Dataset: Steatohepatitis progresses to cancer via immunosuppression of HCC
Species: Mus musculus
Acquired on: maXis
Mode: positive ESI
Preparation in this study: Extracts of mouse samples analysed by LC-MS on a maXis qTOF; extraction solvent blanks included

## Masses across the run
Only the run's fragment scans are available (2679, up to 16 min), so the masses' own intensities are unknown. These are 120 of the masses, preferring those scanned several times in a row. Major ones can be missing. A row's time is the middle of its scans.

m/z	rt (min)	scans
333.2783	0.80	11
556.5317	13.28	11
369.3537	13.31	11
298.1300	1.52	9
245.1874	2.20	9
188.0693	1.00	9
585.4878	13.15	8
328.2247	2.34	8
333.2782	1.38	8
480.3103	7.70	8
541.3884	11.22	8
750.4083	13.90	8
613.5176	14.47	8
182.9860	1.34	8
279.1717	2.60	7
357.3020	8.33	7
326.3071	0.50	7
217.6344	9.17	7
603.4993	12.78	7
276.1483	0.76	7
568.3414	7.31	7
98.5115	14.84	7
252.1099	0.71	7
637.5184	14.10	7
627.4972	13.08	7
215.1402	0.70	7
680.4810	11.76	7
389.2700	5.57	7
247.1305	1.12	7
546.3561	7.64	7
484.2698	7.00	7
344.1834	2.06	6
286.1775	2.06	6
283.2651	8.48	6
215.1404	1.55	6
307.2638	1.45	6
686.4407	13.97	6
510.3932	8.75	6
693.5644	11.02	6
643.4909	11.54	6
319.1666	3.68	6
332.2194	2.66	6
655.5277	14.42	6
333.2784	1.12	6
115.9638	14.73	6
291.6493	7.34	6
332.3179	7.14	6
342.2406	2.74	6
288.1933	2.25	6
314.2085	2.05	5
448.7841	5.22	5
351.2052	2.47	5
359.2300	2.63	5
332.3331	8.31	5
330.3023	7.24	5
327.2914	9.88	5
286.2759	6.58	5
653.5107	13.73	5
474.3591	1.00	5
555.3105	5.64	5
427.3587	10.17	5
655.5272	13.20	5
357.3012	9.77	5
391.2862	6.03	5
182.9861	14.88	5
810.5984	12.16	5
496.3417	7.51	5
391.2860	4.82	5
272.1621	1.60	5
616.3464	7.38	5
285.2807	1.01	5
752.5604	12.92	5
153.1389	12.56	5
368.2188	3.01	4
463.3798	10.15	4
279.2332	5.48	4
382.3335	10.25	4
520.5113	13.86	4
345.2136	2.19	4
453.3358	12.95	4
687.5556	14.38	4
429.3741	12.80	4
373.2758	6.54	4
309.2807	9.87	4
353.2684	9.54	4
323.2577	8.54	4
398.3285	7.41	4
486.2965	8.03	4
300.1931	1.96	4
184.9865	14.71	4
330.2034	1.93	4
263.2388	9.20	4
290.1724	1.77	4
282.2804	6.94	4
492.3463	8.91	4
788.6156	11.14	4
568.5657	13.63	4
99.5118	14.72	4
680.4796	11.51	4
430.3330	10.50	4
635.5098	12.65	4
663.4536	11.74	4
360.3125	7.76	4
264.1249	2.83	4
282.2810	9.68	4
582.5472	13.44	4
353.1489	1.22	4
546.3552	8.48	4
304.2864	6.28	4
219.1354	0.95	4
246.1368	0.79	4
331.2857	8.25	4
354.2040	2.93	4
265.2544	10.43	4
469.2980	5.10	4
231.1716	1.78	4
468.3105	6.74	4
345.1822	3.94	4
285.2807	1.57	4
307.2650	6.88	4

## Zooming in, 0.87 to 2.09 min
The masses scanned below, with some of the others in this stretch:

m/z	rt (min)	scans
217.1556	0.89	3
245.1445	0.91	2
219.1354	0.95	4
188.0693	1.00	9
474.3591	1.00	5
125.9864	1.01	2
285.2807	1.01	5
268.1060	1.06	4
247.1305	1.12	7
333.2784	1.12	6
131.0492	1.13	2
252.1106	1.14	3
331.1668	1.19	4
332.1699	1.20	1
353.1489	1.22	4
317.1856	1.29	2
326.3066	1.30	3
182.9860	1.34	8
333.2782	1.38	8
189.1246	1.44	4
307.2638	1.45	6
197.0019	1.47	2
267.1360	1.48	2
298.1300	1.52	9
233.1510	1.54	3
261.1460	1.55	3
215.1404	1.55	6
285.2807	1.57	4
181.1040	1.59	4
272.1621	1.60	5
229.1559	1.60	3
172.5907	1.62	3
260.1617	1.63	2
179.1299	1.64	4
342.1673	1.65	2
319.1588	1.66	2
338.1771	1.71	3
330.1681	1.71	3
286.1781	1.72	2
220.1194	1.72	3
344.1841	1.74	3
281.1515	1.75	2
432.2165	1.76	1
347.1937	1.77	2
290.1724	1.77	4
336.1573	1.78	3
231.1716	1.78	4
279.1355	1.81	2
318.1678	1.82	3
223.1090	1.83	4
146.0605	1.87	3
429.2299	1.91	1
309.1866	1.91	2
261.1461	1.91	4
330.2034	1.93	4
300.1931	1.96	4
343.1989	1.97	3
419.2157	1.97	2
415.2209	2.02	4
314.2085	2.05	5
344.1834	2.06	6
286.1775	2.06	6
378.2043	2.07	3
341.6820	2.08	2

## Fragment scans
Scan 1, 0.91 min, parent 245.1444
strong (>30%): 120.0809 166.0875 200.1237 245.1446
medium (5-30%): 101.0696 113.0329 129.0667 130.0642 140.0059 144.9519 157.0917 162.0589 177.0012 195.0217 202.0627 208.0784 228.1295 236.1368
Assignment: Losses from the precursor: CH3NO to 200.1237.

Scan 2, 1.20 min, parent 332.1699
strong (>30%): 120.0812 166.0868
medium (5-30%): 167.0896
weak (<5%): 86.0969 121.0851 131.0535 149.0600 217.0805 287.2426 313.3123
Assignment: Composition C18H23N2O4+; not identified further. What was isolated is the M+1 isotope of that ion.

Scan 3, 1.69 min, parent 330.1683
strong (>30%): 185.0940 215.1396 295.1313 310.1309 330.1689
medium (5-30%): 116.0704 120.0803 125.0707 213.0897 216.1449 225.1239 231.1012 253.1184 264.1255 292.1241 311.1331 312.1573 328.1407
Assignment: Likely Asp-Pro-Val, CC(C)C(NC(=O)C1CCCN1C(=O)C(N)CC(=O)O)C(=O)O or a close isomer (C14H23N3O6, [M+H]+). A better scan would help confirm this.
Peak formulas, by exact mass: m/z 116.0704 C5H10NO2+; m/z 120.0803 C8H10N+; m/z 125.0707 C6H9N2O+; m/z 185.0940 C11H11N3+•; m/z 213.0897 C12H11N3O+•; m/z 215.1396 C10H19N2O3+ loss of C4H5NO3; m/z 225.1239 C11H17N2O3+ loss of C3H7NO3; m/z 231.1012 C12H13N3O2+•; m/z 253.1184 C12H17N2O4+ loss of C2H7NO2; m/z 295.1313 C14H19N2O5+ loss of H2O + NH3; m/z 312.1573 C14H22N3O5+ loss of H2O; m/z 330.1689 C14H24N3O6+ precursor

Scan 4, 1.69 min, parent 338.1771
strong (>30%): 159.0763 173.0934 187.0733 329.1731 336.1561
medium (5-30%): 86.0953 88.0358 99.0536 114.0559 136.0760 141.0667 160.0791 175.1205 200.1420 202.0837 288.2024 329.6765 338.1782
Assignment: Tentative composition C21H24NO3+. A better scan would help confirm this. Much of the strong signal is not assigned to this ion.

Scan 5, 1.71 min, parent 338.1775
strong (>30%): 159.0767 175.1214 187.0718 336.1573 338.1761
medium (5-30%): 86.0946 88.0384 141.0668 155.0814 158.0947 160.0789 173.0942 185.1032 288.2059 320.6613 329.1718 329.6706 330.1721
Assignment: Tentative composition C21H24NO3+. A better scan would help confirm this. Much of the strong signal is not assigned to this ion.

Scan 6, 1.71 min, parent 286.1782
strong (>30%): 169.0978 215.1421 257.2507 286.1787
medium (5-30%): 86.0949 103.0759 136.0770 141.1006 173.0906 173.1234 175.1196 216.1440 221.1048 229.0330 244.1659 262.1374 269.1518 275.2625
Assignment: [M+H]+ of C13H23N3O4; a weak lead is Ala-Pro-Val, CC(N)C(=O)N1CCCC1C(=O)NC(C(=O)O)C(C)C or something close to it. Class: Carboxylic acids and derivatives. A better scan would help confirm this.
Peak formulas, by exact mass: m/z 103.0759 C5H11O2+ loss of C8H13N3O2; m/z 136.0770 C8H10NO+ loss of C5H14N2O3; m/z 169.0978 C8H13N2O2+ loss of C5H11NO2; m/z 215.1421 C13H17N3+•; m/z 244.1659 C11H22N3O3+ loss of C2H2O; m/z 269.1518 C13H21N2O4+ loss of NH3; m/z 286.1787 C13H24N3O4+ precursor

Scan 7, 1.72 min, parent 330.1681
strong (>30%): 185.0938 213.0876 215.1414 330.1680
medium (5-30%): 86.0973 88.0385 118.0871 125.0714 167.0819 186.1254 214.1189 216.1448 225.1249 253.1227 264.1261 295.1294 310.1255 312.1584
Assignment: [M+H]+ of C14H23N3O6; a weak lead is Asp-Pro-Val, CC(C)C(NC(=O)C1CCCN1C(=O)C(N)CC(=O)O)C(=O)O or something close to it.
Peak formulas, by exact mass: m/z 86.0973 C5H12N+; m/z 88.0385 C3H6NO2+; m/z 118.0871 C5H12NO2+; m/z 125.0714 C6H9N2O+; m/z 167.0819 C8H11N2O2+ loss of C6H13NO4; m/z 185.0938 C8H13N2O3+ loss of C6H11NO3; m/z 213.0876 C9H13N2O4+ loss of C5H11NO2; m/z 214.1189 C9H16N3O3+ loss of C5H8O3; m/z 215.1414 C13H17N3+•; m/z 225.1249 C11H17N2O3+ loss of C3H7NO3; m/z 295.1294 C14H19N2O5+ loss of H2O + NH3; m/z 312.1584 C14H22N3O5+ loss of H2O; m/z 330.1680 C14H24N3O6+ precursor

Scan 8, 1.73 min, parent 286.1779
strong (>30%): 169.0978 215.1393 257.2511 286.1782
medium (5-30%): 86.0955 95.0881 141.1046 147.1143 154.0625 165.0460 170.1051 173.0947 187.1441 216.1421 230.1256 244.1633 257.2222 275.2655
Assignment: Likely formula C13H23N3O4 ([M+H]+, ion C13H24N3O4+). A better scan would help confirm this.
Peak formulas, by exact mass: m/z 86.0955 C5H12N+; m/z 147.1143 C6H15N2O2+ loss of C7H9NO2; m/z 169.0978 C8H13N2O2+ loss of C5H11NO2; m/z 173.0947 C10H11N3+•; m/z 187.1441 C9H19N2O2+ loss of C4H5NO2; m/z 215.1393 C10H19N2O3+ loss of C3H5NO; m/z 286.1782 C13H24N3O4+ precursor
Ranked candidates for C13H23N3O4 [M+H]+: 0.47 Ala-Pro-Val, CC(N)C(=O)N1CCCC1C(=O)NC(C(=O)O)C(C)C; 0.53 other

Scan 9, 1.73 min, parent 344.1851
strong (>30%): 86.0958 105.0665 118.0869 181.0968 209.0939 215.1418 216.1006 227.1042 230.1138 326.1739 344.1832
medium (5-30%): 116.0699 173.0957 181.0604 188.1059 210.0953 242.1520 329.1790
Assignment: Likely formula C15H25N3O6 ([M+H]+, ion C15H26N3O6+). A better scan would help confirm this.
Peak formulas, by exact mass: m/z 86.0958 C5H12N+; m/z 105.0665 C3H9N2O2+; m/z 116.0699 C5H10NO2+; m/z 118.0869 C5H12NO2+; m/z 173.0957 C12H13O+; m/z 181.0604 C8H9N2O3+ loss of C7H17NO3; m/z 181.0968 C9H13N2O2+ loss of C6H13NO4; m/z 209.0939 C10H13N2O3+ loss of C5H13NO3; m/z 215.1418 C13H17N3+•; m/z 227.1042 C10H15N2O4+ loss of C5H11NO2; m/z 230.1138 C9H16N3O4+ loss of C6H10O2; m/z 326.1739 C15H24N3O5+ loss of H2O; m/z 344.1832 C15H26N3O6+ precursor
Ranked candidates for C15H25N3O6 [M+H]+: 0.14 Glu-Val-Pro, CC(C)C(NC(=O)C(N)CCC(=O)O)C(=O)N1CCCC1C(=O)O; 0.86 other

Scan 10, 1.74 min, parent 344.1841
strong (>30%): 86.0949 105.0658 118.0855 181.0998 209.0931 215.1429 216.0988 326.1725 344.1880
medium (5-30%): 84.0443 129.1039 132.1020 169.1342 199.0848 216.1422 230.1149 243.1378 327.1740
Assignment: Ranked ion formulas (unconfirmed): C18H27NNaO4+, score 0.12. Losses from the precursor: H2O to 326.1725. Low-mass fragments fit 118.0855 C5H12NO2+, 105.0658 C3H9N2O2+, 84.0443 C4H6NO+.

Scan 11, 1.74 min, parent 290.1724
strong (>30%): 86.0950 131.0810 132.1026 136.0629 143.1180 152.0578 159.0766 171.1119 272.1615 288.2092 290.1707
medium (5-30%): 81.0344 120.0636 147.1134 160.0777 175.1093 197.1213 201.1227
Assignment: Likely formula C12H23N3O5 ([M+H]+, ion C12H24N3O5+). A better scan would help confirm this.
Peak formulas, by exact mass: m/z 81.0344 C5H5O+; m/z 131.0810 C5H11N2O2+ loss of C7H13NO3; m/z 132.1026 C6H14NO2+ loss of C6H10N2O3; m/z 136.0629 C7H8N2O+•; m/z 143.1180 C7H15N2O+ loss of C5H9NO4; m/z 147.1134 C6H15N2O2+ loss of C6H9NO3; m/z 152.0578 C7H8N2O2+•; m/z 159.0766 C6H11N2O3+ loss of C6H13NO2; m/z 171.1119 C8H15N2O2+ loss of C4H9NO3; m/z 175.1093 C7H15N2O3+ loss of C5H9NO2; m/z 201.1227 C9H17N2O3+ loss of C3H7NO2; m/z 272.1615 C12H22N3O4+ loss of H2O; m/z 290.1707 C12H24N3O5+ precursor

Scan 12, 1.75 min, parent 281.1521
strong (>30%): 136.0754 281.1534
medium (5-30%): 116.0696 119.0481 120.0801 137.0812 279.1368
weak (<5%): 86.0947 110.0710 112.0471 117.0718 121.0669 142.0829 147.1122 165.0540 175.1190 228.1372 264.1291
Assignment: [M+H]+ of C14H20N2O4; a weak lead is Tyrosyl-Valine, CC(C)C(NC(=O)C(N)Cc1ccc(O)cc1)C(=O)O or something close to it. A better scan would help confirm this.
Peak formulas, by exact mass: m/z 120.0801 C8H10N+ loss of C6H11NO4; m/z 136.0754 C8H10NO+ loss of C6H11NO3; m/z 281.1534 C14H21N2O4+ precursor
Ranked candidates for C14H20N2O4 [M+H]+: 0.35 Tyrosyl-Valine, CC(C)C(NC(=O)C(N)Cc1ccc(O)cc1)C(=O)O; 0.65 other

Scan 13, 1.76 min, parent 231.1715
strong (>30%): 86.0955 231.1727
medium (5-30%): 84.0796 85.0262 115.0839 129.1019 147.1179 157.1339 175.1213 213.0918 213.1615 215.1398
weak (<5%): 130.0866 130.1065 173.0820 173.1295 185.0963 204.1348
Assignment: Likely formula C11H22N2O3 ([M+H]+, ion C11H23N2O3+).
Peak formulas, by exact mass: m/z 86.0955 C5H12N+ loss of C6H11NO3; m/z 129.1019 C6H13N2O+ loss of C5H10O2; m/z 130.0866 C6H12NO2+ loss of C5H11NO; m/z 157.1339 C8H17N2O+ loss of C3H6O2; m/z 213.1615 C11H21N2O2+ loss of H2O; m/z 215.1398 C10H19N2O3+ loss of CH4; m/z 231.1727 C11H23N2O3+ precursor

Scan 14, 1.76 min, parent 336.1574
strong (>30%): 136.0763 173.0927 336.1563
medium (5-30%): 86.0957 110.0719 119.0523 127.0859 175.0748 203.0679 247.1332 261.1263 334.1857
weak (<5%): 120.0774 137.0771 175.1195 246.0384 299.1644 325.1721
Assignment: [M+H]+ of C16H21N3O5; a weak lead is Tyr-Pro-Gly, NC(Cc1ccc(O)cc1)C(=O)N1CCCC1C(=O)NCC(=O)O or something close to it.
Peak formulas, by exact mass: m/z 86.0957 C5H12N+; m/z 110.0719 C5H8N3+; m/z 120.0774 C3H10N3O2+; m/z 127.0859 C6H11N2O+; m/z 136.0763 C8H10NO+; m/z 173.0927 C7H13N2O3+ loss of C9H9NO2; m/z 175.0748 C11H11O2+ loss of C5H11N3O3; m/z 203.0679 C7H11N2O5+ loss of C9H11N; m/z 247.1332 C15H19O3+ loss of CH3N3O2; m/z 336.1563 C16H22N3O5+ precursor

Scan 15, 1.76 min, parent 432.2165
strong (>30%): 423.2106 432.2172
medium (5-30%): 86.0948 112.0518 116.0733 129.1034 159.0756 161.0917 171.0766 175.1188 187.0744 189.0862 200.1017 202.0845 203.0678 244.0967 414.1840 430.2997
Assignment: Low-mass fragments fit 161.0917 C6H13N2O3+, 129.1034 C6H13N2O+.

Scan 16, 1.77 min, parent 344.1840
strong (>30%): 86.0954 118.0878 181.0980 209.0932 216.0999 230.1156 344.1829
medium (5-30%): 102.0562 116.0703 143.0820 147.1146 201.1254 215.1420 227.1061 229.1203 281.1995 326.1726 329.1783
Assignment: Likely formula C15H25N3O6 ([M+H]+, ion C15H26N3O6+). A better scan would help confirm this.
Peak formulas, by exact mass: m/z 86.0954 C5H12N+; m/z 102.0562 C4H8NO2+; m/z 116.0703 C5H10NO2+; m/z 143.0820 C6H11N2O2+; m/z 181.0980 C9H13N2O2+ loss of C6H13NO4; m/z 201.1254 C12H15N3+•; m/z 209.0932 C10H13N2O3+ loss of C5H13NO3; m/z 215.1420 C13H17N3+•; m/z 227.1061 C13H13N3O+•; m/z 229.1203 C10H17N2O4+ loss of C5H9NO2; m/z 326.1726 C15H24N3O5+ loss of H2O; m/z 344.1829 C15H26N3O6+ precursor
Ranked candidates for C15H25N3O6 [M+H]+: 0.16 Glu-Val-Pro, CC(C)C(NC(=O)C(N)CCC(=O)O)C(=O)N1CCCC1C(=O)O; 0.84 other

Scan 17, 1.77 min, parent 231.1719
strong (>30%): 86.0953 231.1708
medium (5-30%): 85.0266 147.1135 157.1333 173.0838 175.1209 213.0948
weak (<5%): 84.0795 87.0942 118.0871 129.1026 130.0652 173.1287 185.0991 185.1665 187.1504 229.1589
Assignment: Composition C11H23N2O3+; not identified further. A better scan would help confirm this.

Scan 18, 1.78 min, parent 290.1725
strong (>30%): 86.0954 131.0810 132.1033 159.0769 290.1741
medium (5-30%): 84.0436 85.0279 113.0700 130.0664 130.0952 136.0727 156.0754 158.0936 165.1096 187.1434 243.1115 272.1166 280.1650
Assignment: Likely formula C12H23N3O5 ([M+H]+, ion C12H24N3O5+). A better scan would help confirm this.
Peak formulas, by exact mass: m/z 84.0436 C4H6NO+; m/z 85.0279 C4H5O2+; m/z 130.0664 C9H8N+; m/z 131.0810 C5H11N2O2+ loss of C7H13NO3; m/z 132.1033 C6H14NO2+ loss of C6H10N2O3; m/z 136.0727 C3H10N3O3+ loss of C9H14O2; m/z 158.0936 C6H12N3O2+ loss of C6H12O3; m/z 159.0769 C6H11N2O3+ loss of C6H13NO2; m/z 187.1434 C9H19N2O2+ loss of C3H5NO3; m/z 243.1115 C11H17NO5+•; m/z 290.1741 C12H24N3O5+ precursor

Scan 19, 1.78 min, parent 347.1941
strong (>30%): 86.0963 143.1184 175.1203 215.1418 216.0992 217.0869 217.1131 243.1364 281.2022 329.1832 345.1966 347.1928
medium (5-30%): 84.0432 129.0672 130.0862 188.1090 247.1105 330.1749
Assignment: Comes out with scan 3, and the two masses fit one molecule, C14H23N3O6, as [M+H]+ there and [M+NH4]+ here. That would make the ion C14H27N4O6+.
Peak formulas, by exact mass: m/z 86.0963 C5H12N+; m/z 129.0672 C5H9N2O2+; m/z 130.0862 C6H12NO2+; m/z 143.1184 C7H15N2O+; m/z 175.1203 C6H15N4O2+ loss of C8H12O4; m/z 215.1418 C13H17N3+•; m/z 216.0992 C8H14N3O4+ loss of C6H13NO2; m/z 329.1832 C14H25N4O5+ loss of H2O; m/z 347.1928 C14H27N4O6+ precursor
Ranked candidates: 0.10 Ser-Gln-Leu, CC(C)CC(NC(=O)C(CCC(N)=O)NC(=O)C(N)CO)C(=O)O as [M+H]+; 0.04 Ser-Gln-Ile, CCC(C)C(NC(=O)C(CCC(N)=O)NC(=O)C(N)CO)C(=O)O as [M+H]+; 0.03 COC(=O)C=CC(=O)NCC(NC(=O)C(N)CC(C)C)C(=O)O as [M+NH4]+; 0.83 other

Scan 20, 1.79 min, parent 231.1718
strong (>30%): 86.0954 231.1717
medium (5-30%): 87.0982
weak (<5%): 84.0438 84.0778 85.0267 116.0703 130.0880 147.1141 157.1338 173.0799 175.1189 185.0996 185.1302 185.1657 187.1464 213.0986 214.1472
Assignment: Likely formula C11H22N2O3 ([M+H]+, ion C11H23N2O3+).
Peak formulas, by exact mass: m/z 86.0954 C5H12N+ loss of C6H11NO3; m/z 157.1338 C8H17N2O+ loss of C3H6O2; m/z 185.1657 C10H21N2O+ loss of CH2O2; m/z 231.1717 C11H23N2O3+ precursor
Ranked candidates for C11H22N2O3 [M+H]+: 0.06 CCCCNCC(=O)NC(C(=O)O)C(C)C; 0.04 Leucylvaline, CC(C)CC(N)C(=O)NC(C(=O)O)C(C)C; 0.90 other

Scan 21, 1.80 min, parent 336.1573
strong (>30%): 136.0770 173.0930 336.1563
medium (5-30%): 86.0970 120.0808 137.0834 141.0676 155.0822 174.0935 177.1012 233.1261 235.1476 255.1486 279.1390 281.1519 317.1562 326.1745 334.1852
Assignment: Likely formula C16H21N3O5 ([M+H]+, ion C16H22N3O5+). A better scan would help confirm this.
Peak formulas, by exact mass: m/z 86.0970 C5H12N+; m/z 120.0808 C8H10N+; m/z 136.0770 C8H10NO+; m/z 155.0822 C7H11N2O2+ loss of C9H11NO3; m/z 173.0930 C7H13N2O3+ loss of C9H9NO2; m/z 281.1519 C14H21N2O4+ loss of C2HNO; m/z 336.1563 C16H22N3O5+ precursor
Ranked candidates for C16H21N3O5 [M+H]+: 0.31 Tyr-Pro-Gly, NC(Cc1ccc(O)cc1)C(=O)N1CCCC1C(=O)NCC(=O)O; 0.69 other

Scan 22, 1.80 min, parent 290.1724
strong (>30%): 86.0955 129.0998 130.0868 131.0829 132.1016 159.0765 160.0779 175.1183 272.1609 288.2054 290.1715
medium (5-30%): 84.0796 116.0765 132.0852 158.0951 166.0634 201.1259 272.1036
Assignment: Tentative composition C12H24N3O5+.
Peak formulas, by exact mass: m/z 86.0955 C5H12N+; m/z 130.0868 C6H12NO2+ loss of C6H12N2O3; m/z 131.0829 C5H11N2O2+ loss of C7H13NO3; m/z 132.1016 C6H14NO2+ loss of C6H10N2O3; m/z 159.0765 C6H11N2O3+ loss of C6H13NO2; m/z 166.0634 C9H10O3+•; m/z 201.1259 C12H15N3+•; m/z 272.1609 C12H22N3O4+ loss of H2O; m/z 290.1715 C12H24N3O5+ precursor
Ranked candidates for C12H23N3O5 [M+H]+: 0.05 Gly-Thr-Ile, CCC(C)C(NC(=O)C(NC(=O)CN)C(C)O)C(=O)O; 0.04 Thr-Gly-Ile, CCC(C)C(NC(=O)CNC(=O)C(N)C(C)O)C(=O)O; 0.04 Ala-Ser-Ile, CCC(C)C(NC(=O)C(CO)NC(=O)C(C)N)C(=O)O; 0.04 Ser-Ala-Ile, CCC(C)C(NC(=O)C(C)NC(=O)C(N)CO)C(=O)O; 0.04 Leu-Ser-Ala, CC(C)CC(N)C(=O)NC(CO)C(=O)NC(C)C(=O)O; 0.79 other

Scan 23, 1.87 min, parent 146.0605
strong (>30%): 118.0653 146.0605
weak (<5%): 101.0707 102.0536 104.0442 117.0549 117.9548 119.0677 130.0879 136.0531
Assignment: Composition C9H8NO+; not identified further. A better scan would help confirm this.
Peak formulas, by exact mass: m/z 118.0653 C8H8N+ loss of CO; m/z 146.0605 C9H8NO+ precursor

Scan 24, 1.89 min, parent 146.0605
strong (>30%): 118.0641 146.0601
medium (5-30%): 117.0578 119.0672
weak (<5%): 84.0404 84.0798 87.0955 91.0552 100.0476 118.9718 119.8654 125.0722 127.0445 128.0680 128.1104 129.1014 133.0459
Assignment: Composition C9H8NO+; not identified further. A better scan would help confirm this.

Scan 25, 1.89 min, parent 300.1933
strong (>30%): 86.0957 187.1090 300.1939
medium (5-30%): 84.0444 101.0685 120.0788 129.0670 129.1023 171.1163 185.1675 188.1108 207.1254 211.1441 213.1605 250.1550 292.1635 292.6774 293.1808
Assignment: Likely formula C14H25N3O4 ([M+H]+, ion C14H26N3O4+).
Peak formulas, by exact mass: m/z 84.0444 C4H6NO+; m/z 86.0957 C5H12N+; m/z 129.0670 C5H9N2O2+ loss of C9H17NO2; m/z 129.1023 C6H13N2O+ loss of C8H13NO3; m/z 171.1163 C13H15+; m/z 187.1090 C8H15N2O3+ loss of C6H11NO; m/z 207.1254 C12H17NO2+•; m/z 211.1441 C11H19N2O2+ loss of C3H7NO2; m/z 213.1605 C11H21N2O2+ loss of C3H5NO2; m/z 250.1550 C13H20N3O2+; m/z 300.1939 C14H26N3O4+ precursor
Ranked candidates for C14H25N3O4 [M+H]+: 0.14 Ile-Pro-Ala, CCC(C)C(N)C(=O)N1CCCC1C(=O)NC(C)C(=O)O; 0.10 Leu-Pro-Ala, CC(C)CC(N)C(=O)N1CCCC1C(=O)NC(C)C(=O)O; 0.76 other

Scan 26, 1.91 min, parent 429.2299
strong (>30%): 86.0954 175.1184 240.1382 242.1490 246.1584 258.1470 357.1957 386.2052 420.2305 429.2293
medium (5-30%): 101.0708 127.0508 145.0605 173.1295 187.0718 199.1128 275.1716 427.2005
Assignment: Low-mass fragments fit 145.0605 C5H9N2O3+, 101.0708 C4H9N2O+, 86.0954 C5H12N+.

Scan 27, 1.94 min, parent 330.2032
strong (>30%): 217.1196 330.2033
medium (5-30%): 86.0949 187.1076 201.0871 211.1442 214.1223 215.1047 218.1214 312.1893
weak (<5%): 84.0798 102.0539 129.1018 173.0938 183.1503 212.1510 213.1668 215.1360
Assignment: Likely formula C15H27N3O5 ([M+H]+, ion C15H28N3O5+).
Peak formulas, by exact mass: m/z 183.1503 C10H19N2O+ loss of C5H9NO4; m/z 187.1076 C8H15N2O3+ loss of C7H13NO2; m/z 201.0871 C8H13N2O4+ loss of C7H15NO; m/z 211.1442 C11H19N2O2+ loss of C4H9NO3; m/z 214.1223 C14H16NO+; m/z 215.1047 C9H15N2O4+ loss of C6H13NO; m/z 217.1196 C9H17N2O4+ loss of C6H11NO; m/z 330.2033 C15H28N3O5+ precursor
Ranked candidates for C15H27N3O5 [M+H]+: 0.20 Ile-Pro-Thr, CCC(C)C(N)C(=O)N1CCCC1C(=O)NC(C(=O)O)C(C)O; 0.06 Leu-Pro-Thr, CC(C)CC(N)C(=O)N1CCCC1C(=O)NC(C(=O)O)C(C)O; 0.03 Ile-Thr-Pro, CCC(C)C(N)C(=O)NC(C(=O)N1CCCC1C(=O)O)C(C)O; 0.71 other

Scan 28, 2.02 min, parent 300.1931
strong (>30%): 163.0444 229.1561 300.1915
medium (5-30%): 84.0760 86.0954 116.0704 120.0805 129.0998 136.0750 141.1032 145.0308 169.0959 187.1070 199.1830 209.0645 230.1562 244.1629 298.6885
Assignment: Likely formula C14H25N3O4 ([M+H]+, ion C14H26N3O4+).

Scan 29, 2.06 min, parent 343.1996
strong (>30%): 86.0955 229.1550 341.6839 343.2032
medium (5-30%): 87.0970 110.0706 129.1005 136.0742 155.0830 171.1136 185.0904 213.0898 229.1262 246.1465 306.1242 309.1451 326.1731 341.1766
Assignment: Tentative composition C15H27N4O5+. A better scan would help confirm this.
Peak formulas, by exact mass: m/z 86.0955 C5H12N+; m/z 110.0706 C5H8N3+; m/z 155.0830 C7H11N2O2+ loss of C8H16N2O3; m/z 171.1136 C8H15N2O2+ loss of C7H12N2O3; m/z 213.0898 C12H11N3O+•; m/z 229.1550 C11H21N2O3+ loss of C4H6N2O2; m/z 326.1731 C15H24N3O5+ loss of NH3

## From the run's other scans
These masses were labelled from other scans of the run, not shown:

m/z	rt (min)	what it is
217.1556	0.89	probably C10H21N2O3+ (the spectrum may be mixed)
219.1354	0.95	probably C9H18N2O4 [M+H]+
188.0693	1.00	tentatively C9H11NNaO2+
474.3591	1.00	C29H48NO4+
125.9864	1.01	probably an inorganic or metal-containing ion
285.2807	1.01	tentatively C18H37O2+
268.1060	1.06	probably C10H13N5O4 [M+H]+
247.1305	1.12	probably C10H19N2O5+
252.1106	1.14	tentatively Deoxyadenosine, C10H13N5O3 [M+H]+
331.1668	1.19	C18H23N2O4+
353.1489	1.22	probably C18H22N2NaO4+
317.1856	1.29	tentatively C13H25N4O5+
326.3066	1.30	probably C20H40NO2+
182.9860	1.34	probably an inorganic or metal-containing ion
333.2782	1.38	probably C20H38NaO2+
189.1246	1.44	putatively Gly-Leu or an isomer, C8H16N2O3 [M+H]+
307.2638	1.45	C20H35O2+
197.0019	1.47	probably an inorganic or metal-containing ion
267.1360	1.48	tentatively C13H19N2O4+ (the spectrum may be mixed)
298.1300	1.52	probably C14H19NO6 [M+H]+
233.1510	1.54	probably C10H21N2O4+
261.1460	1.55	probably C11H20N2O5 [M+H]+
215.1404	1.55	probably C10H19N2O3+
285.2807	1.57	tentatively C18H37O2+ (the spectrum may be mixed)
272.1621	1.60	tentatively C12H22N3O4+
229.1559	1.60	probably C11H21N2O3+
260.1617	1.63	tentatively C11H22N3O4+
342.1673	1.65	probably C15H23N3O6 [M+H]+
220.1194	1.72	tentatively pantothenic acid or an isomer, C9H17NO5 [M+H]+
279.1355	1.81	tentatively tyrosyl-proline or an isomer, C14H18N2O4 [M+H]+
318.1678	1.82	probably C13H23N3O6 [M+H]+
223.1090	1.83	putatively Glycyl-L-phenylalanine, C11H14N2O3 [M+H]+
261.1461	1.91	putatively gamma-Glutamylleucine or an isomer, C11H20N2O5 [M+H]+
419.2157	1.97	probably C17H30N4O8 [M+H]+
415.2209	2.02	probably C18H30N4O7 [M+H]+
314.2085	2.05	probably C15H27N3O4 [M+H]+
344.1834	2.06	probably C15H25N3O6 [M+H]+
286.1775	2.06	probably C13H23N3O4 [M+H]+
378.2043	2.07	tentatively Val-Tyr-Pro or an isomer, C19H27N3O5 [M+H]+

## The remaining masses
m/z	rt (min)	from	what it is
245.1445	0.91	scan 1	unassigned
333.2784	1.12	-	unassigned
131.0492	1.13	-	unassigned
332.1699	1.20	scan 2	perhaps an isotope peak of C18H23N2O4+
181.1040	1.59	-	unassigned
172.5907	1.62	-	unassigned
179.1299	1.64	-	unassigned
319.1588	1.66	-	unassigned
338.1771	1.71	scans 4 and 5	tentatively C21H24NO3+ (the spectrum may be mixed)
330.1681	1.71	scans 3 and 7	likely Asp-Pro-Val or an isomer, C14H23N3O6 [M+H]+
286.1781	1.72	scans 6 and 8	tentatively Ala-Pro-Val or an isomer, C13H23N3O4 [M+H]+
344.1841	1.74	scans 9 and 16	probably C15H25N3O6 [M+H]+
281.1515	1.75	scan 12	tentatively Tyrosyl-Valine or an isomer, C14H20N2O4 [M+H]+
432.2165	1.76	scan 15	unassigned
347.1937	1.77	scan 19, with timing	probably [M+NH4]+ of the molecule that gives 330.1681 (likely Asp-Pro-Val or an isomer)
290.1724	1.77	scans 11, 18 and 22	probably C12H23N3O5 [M+H]+
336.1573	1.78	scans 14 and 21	tentatively Tyr-Pro-Gly or an isomer, C16H21N3O5 [M+H]+
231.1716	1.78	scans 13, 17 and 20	probably C11H22N2O3 [M+H]+
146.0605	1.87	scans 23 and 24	probably C9H8NO+
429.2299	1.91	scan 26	unassigned
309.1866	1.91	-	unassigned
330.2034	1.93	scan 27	probably C15H27N3O5 [M+H]+
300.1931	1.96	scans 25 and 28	probably C14H25N3O4 [M+H]+
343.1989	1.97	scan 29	tentatively C15H27N4O5+
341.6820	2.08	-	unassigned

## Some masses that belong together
- At 1.71 min, 2 masses probably come from one molecule, likely Asp-Pro-Val or an isomer (C14H23N3O6): 330.1681 [M+H]+ and 347.1937 [M+NH4]+.